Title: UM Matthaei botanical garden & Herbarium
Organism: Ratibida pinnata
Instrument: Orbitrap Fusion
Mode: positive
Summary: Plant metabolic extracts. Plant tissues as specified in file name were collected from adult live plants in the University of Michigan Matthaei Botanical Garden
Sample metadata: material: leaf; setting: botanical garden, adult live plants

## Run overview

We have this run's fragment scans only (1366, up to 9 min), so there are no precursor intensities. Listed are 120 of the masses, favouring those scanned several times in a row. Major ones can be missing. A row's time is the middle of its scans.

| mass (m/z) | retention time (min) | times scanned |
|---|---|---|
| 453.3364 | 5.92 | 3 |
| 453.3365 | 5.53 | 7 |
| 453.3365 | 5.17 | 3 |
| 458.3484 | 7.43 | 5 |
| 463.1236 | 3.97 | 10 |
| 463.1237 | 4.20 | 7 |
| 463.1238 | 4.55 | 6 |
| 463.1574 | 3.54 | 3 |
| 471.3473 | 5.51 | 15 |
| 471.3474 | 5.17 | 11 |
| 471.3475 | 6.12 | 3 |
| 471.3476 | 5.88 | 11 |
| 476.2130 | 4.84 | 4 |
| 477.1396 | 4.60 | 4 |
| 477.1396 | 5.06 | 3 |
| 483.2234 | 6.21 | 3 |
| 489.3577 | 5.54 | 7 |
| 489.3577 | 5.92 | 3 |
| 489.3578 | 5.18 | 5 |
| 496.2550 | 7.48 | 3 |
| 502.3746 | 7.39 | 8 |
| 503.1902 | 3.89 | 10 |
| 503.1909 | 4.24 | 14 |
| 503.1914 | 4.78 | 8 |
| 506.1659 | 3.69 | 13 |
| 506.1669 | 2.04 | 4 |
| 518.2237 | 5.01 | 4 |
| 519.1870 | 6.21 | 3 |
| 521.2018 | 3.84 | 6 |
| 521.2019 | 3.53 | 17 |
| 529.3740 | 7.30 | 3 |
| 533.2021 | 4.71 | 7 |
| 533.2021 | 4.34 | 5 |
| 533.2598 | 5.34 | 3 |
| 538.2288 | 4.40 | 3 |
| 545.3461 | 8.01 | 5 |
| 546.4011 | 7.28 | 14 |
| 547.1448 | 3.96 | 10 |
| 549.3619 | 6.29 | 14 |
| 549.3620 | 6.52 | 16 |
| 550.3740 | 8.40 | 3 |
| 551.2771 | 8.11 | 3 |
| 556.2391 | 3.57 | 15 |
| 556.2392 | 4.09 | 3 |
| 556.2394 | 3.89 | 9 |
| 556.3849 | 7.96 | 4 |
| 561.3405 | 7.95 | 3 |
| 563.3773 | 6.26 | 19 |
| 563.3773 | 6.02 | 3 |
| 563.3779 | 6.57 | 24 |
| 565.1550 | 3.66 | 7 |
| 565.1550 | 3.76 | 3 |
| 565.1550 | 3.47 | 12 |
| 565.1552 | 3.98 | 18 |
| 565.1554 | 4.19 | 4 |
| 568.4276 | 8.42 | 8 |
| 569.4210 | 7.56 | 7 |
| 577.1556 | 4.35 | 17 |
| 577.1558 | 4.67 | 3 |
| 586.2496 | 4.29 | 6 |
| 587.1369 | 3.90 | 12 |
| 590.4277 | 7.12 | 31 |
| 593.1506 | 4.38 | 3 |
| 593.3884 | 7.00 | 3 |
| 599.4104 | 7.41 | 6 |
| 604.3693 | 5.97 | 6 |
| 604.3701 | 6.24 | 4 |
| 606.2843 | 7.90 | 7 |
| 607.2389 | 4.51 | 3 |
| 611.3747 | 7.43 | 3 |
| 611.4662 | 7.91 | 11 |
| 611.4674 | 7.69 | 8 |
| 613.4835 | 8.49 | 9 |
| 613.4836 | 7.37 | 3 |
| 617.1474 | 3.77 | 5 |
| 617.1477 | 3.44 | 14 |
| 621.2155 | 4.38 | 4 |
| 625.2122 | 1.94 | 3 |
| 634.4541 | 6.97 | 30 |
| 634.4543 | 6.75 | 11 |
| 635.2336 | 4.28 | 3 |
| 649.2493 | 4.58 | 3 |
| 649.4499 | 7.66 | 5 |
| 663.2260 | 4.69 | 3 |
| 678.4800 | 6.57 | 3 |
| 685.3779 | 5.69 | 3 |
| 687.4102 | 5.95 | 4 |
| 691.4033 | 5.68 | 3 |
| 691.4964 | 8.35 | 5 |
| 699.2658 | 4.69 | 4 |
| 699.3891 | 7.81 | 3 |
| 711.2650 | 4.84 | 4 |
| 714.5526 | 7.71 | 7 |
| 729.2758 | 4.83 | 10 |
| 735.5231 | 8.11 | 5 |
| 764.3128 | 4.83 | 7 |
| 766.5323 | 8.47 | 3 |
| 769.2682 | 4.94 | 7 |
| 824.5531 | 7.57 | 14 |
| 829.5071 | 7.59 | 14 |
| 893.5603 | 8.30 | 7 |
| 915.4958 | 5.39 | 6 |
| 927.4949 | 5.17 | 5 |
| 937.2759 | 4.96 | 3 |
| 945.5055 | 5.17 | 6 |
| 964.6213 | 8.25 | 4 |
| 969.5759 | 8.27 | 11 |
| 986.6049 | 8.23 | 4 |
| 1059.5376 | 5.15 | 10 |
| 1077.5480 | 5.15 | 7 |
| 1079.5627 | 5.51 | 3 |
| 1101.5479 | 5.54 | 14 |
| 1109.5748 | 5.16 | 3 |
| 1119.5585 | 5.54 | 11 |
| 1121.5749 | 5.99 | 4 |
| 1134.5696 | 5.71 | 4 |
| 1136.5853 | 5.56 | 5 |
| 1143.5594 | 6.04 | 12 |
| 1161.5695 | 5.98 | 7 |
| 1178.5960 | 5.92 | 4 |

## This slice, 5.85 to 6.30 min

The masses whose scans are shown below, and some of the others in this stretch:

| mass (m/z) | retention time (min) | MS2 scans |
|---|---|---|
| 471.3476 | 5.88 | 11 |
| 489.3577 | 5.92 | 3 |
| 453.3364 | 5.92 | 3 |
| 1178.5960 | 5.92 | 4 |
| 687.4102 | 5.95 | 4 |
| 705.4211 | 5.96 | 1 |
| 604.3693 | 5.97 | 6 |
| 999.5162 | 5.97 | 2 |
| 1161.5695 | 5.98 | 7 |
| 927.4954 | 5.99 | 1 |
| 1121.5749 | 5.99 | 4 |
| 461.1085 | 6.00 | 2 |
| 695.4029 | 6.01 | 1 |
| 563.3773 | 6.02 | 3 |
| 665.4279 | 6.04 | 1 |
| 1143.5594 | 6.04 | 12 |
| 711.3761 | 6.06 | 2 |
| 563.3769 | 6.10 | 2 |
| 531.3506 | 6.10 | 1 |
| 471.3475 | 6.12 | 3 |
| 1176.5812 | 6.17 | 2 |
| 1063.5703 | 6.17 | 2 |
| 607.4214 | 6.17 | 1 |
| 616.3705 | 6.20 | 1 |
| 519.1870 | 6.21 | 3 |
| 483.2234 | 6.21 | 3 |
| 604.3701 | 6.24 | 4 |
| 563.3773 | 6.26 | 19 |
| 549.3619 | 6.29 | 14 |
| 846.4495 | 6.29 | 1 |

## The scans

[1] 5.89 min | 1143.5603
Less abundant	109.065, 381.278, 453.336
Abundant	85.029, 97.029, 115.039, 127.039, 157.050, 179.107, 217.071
Ion formula C56H87O24+; adduct and structure open. This ion alone may not settle the call.

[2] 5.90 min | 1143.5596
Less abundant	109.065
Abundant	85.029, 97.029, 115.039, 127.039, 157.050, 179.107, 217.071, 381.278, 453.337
Ion formula C54H88NaO24+; adduct and structure open. A better scan would help confirm this.

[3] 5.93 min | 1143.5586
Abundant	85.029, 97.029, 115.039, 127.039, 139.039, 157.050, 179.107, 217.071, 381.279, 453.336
Ion formula C54H88NaO24+; adduct and structure open. A better scan would help confirm this.

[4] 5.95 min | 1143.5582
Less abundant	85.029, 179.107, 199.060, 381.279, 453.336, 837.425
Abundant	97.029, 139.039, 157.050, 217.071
Ion formula probably C56H87O24+.

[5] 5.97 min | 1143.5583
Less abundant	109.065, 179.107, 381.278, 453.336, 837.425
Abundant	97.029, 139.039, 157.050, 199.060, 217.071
Ion formula C54H88NaO24+; adduct and structure open. A better scan would help confirm this.

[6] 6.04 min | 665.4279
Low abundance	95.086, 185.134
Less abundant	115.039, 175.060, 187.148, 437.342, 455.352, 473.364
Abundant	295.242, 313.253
Small ions: 115.039 C5H7O3+. Formula candidates: C37H61O10+, score 0.27. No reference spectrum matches.

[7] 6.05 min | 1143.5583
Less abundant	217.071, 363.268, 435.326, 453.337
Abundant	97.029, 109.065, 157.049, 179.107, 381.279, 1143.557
Ion formula C54H88NaO24+; adduct and structure open. A better scan would help confirm this.

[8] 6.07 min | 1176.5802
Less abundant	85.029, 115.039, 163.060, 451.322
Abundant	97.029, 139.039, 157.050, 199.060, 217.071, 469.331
Small ions: 163.060 C6H11O5+, 157.050 C7H9O4+, 139.039 C7H7O3+, 115.039 C5H7O3+, 97.029 C5H5O2+. No confident formula. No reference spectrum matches.

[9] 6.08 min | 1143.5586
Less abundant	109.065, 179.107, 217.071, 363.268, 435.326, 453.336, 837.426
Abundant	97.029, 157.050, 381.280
Ion formula C54H88NaO24+; adduct and structure open. A better scan would help confirm this.

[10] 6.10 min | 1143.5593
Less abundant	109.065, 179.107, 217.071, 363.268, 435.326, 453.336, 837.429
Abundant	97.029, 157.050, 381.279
Ion formula C54H88NaO24+; adduct and structure open. A better scan would help confirm this.

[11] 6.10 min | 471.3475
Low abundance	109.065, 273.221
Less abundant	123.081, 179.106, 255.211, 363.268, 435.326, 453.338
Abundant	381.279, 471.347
Ion formula C30H47O4+; adduct and structure open.

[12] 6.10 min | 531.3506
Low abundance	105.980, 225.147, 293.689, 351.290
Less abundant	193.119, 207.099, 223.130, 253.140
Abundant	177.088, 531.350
No confident formula. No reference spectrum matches.

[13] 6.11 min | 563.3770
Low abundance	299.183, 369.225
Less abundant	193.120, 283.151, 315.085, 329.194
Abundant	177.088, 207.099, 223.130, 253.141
Formula candidates: C27H56NaO10+, score 0.69. If right, neutral C27H56O10, [M+Na]+. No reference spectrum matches.

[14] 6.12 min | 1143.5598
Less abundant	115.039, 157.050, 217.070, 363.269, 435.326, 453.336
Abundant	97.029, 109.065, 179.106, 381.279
Ion formula C54H88NaO24+; adduct and structure open. A better scan would help confirm this.

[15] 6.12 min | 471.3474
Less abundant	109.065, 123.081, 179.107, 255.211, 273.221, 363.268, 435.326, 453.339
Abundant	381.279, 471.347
Ion formula C30H47O4+; adduct and structure open.

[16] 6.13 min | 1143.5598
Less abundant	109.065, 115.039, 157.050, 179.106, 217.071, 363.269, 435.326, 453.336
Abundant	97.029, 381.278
Ion formula C54H88NaO24+; adduct and structure open. A better scan would help confirm this.

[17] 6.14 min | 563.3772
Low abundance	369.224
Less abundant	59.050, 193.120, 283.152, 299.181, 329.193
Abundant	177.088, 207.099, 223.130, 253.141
Formula candidates: C27H56NaO10+, score 0.26. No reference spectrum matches.

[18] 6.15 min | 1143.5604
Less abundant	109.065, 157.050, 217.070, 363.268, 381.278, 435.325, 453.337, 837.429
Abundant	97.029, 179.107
Ion formula C54H88NaO24+; adduct and structure open. A better scan would help confirm this.

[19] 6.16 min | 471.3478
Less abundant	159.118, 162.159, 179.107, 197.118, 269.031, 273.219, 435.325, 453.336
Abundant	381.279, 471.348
Ion formula C30H47O4+; adduct and structure open.

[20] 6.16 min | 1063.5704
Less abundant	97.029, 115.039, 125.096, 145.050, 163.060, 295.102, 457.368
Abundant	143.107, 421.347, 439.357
Ion formula C52H87O22+; adduct and structure open. Likely class: Steroids and steroid derivatives.

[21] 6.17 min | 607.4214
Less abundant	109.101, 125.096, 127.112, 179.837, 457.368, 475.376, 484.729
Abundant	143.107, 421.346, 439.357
Ion C35H59O8+, likely [M+H]+ of C35H58O8; structure open.

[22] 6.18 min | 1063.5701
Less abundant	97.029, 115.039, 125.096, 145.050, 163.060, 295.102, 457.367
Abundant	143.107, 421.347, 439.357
Ion formula C52H87O22+; adduct and structure open.

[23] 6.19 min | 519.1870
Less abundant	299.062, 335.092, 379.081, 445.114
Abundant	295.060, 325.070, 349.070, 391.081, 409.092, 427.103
Ion C26H31O11+, likely [M+H]+ of C26H30O11; structure open. Much of the strong signal is not assigned to this ion.

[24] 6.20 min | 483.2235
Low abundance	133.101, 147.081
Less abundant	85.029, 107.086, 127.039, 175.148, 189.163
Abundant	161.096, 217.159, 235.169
Ion formula C24H35O10+; adduct and structure open.

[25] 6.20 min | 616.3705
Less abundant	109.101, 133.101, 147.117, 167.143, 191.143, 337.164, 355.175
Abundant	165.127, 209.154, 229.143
Small ions: 167.143 C11H19O+, 165.127 C11H17O+, 147.117 C11H15+, 133.101 C10H13+, 109.101 C8H13+. Formula candidates: C31H54NO11+, score 0.48. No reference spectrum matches.

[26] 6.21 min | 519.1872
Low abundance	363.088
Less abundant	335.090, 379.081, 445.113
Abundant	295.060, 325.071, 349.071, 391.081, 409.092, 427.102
Ion C26H31O11+, likely [M+H]+ of C26H30O11; structure open. Much of the strong signal is not assigned to this ion.

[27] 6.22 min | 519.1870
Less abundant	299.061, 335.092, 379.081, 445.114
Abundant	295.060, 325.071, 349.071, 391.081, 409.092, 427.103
Ion C26H31O11+, likely [M+H]+ of C26H30O11; structure open. Much of the strong signal is not assigned to this ion.

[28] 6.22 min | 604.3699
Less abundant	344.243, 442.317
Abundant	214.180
Precursor loses C6H10O5 to 442.317. Formula candidates: C30H54NO11+, score 0.76. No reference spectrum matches.

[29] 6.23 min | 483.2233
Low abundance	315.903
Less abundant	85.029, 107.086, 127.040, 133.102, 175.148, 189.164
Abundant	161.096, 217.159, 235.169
Ion C24H35O10+, likely [M+H]+ of C24H34O10; structure open.

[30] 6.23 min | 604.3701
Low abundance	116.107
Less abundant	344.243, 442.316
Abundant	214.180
Precursor loses C6H10O5 to 442.316. Formula candidates: C30H54NO11+, score 0.75. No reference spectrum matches.

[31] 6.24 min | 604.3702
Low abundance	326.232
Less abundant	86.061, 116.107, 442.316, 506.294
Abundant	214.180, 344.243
Precursor loses C6H10O5 to 442.316. Small ions: 116.107 C6H14NO+, 86.061 C4H8NO+. No confident formula. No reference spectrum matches.

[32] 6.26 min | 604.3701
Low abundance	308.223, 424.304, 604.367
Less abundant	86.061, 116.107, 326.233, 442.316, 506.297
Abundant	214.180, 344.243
Small ions: 116.107 C6H14NO+, 86.061 C4H8NO+. Formula candidates: C30H54NO11+, score 0.66. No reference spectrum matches.

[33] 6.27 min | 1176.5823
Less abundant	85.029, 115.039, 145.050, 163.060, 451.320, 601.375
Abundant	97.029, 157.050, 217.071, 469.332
Ion C56H90NO25+, likely [M+NH4]+ of C56H86O25; structure open. A better scan would help confirm this.

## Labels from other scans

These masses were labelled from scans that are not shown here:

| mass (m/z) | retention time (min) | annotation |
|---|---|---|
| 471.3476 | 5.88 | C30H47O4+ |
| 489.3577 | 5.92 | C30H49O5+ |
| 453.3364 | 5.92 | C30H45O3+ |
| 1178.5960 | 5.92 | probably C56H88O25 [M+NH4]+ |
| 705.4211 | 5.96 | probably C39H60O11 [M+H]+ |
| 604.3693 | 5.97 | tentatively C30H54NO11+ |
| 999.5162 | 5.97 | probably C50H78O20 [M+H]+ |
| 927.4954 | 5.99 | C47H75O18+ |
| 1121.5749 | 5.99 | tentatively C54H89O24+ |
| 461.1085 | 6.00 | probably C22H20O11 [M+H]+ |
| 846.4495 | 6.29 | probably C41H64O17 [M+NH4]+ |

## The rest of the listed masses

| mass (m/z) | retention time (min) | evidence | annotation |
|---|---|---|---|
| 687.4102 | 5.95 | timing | probably [M+H-H2O]+ of the molecule that gives 705.4211 (C39H60O11) |
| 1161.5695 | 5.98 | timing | probably [M+H]+ of the molecule that gives 1178.5960 (C56H88O25) |
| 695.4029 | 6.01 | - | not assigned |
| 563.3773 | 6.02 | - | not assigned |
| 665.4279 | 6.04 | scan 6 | not assigned |
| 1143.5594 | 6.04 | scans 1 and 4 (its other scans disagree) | probably C56H87O24+ |
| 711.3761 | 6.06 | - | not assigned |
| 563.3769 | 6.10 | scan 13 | not assigned |
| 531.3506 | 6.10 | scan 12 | not assigned |
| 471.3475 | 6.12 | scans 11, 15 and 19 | C30H47O4+ |
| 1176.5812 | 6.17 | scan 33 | probably C56H86O25 [M+NH4]+ |
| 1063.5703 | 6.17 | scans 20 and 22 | C52H87O22+ |
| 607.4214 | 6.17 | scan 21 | probably C35H58O8 [M+H]+ |
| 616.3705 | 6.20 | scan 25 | not assigned |
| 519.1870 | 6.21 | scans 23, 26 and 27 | probably C26H30O11 [M+H]+ (the spectrum may be mixed) |
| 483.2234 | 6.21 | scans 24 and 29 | probably C24H34O10 [M+H]+ |
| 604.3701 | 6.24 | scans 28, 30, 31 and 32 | not assigned |
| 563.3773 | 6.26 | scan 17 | not assigned |
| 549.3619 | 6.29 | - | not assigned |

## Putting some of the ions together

- At 5.92 min, 2 masses probably come from one molecule, C56H88O25: 1178.5960 [M+NH4]+ and 1161.5695 [M+H]+.
- At 5.96 min, 2 masses probably come from one molecule, C39H60O11: 705.4211 [M+H]+ and 687.4102 [M+H-H2O]+.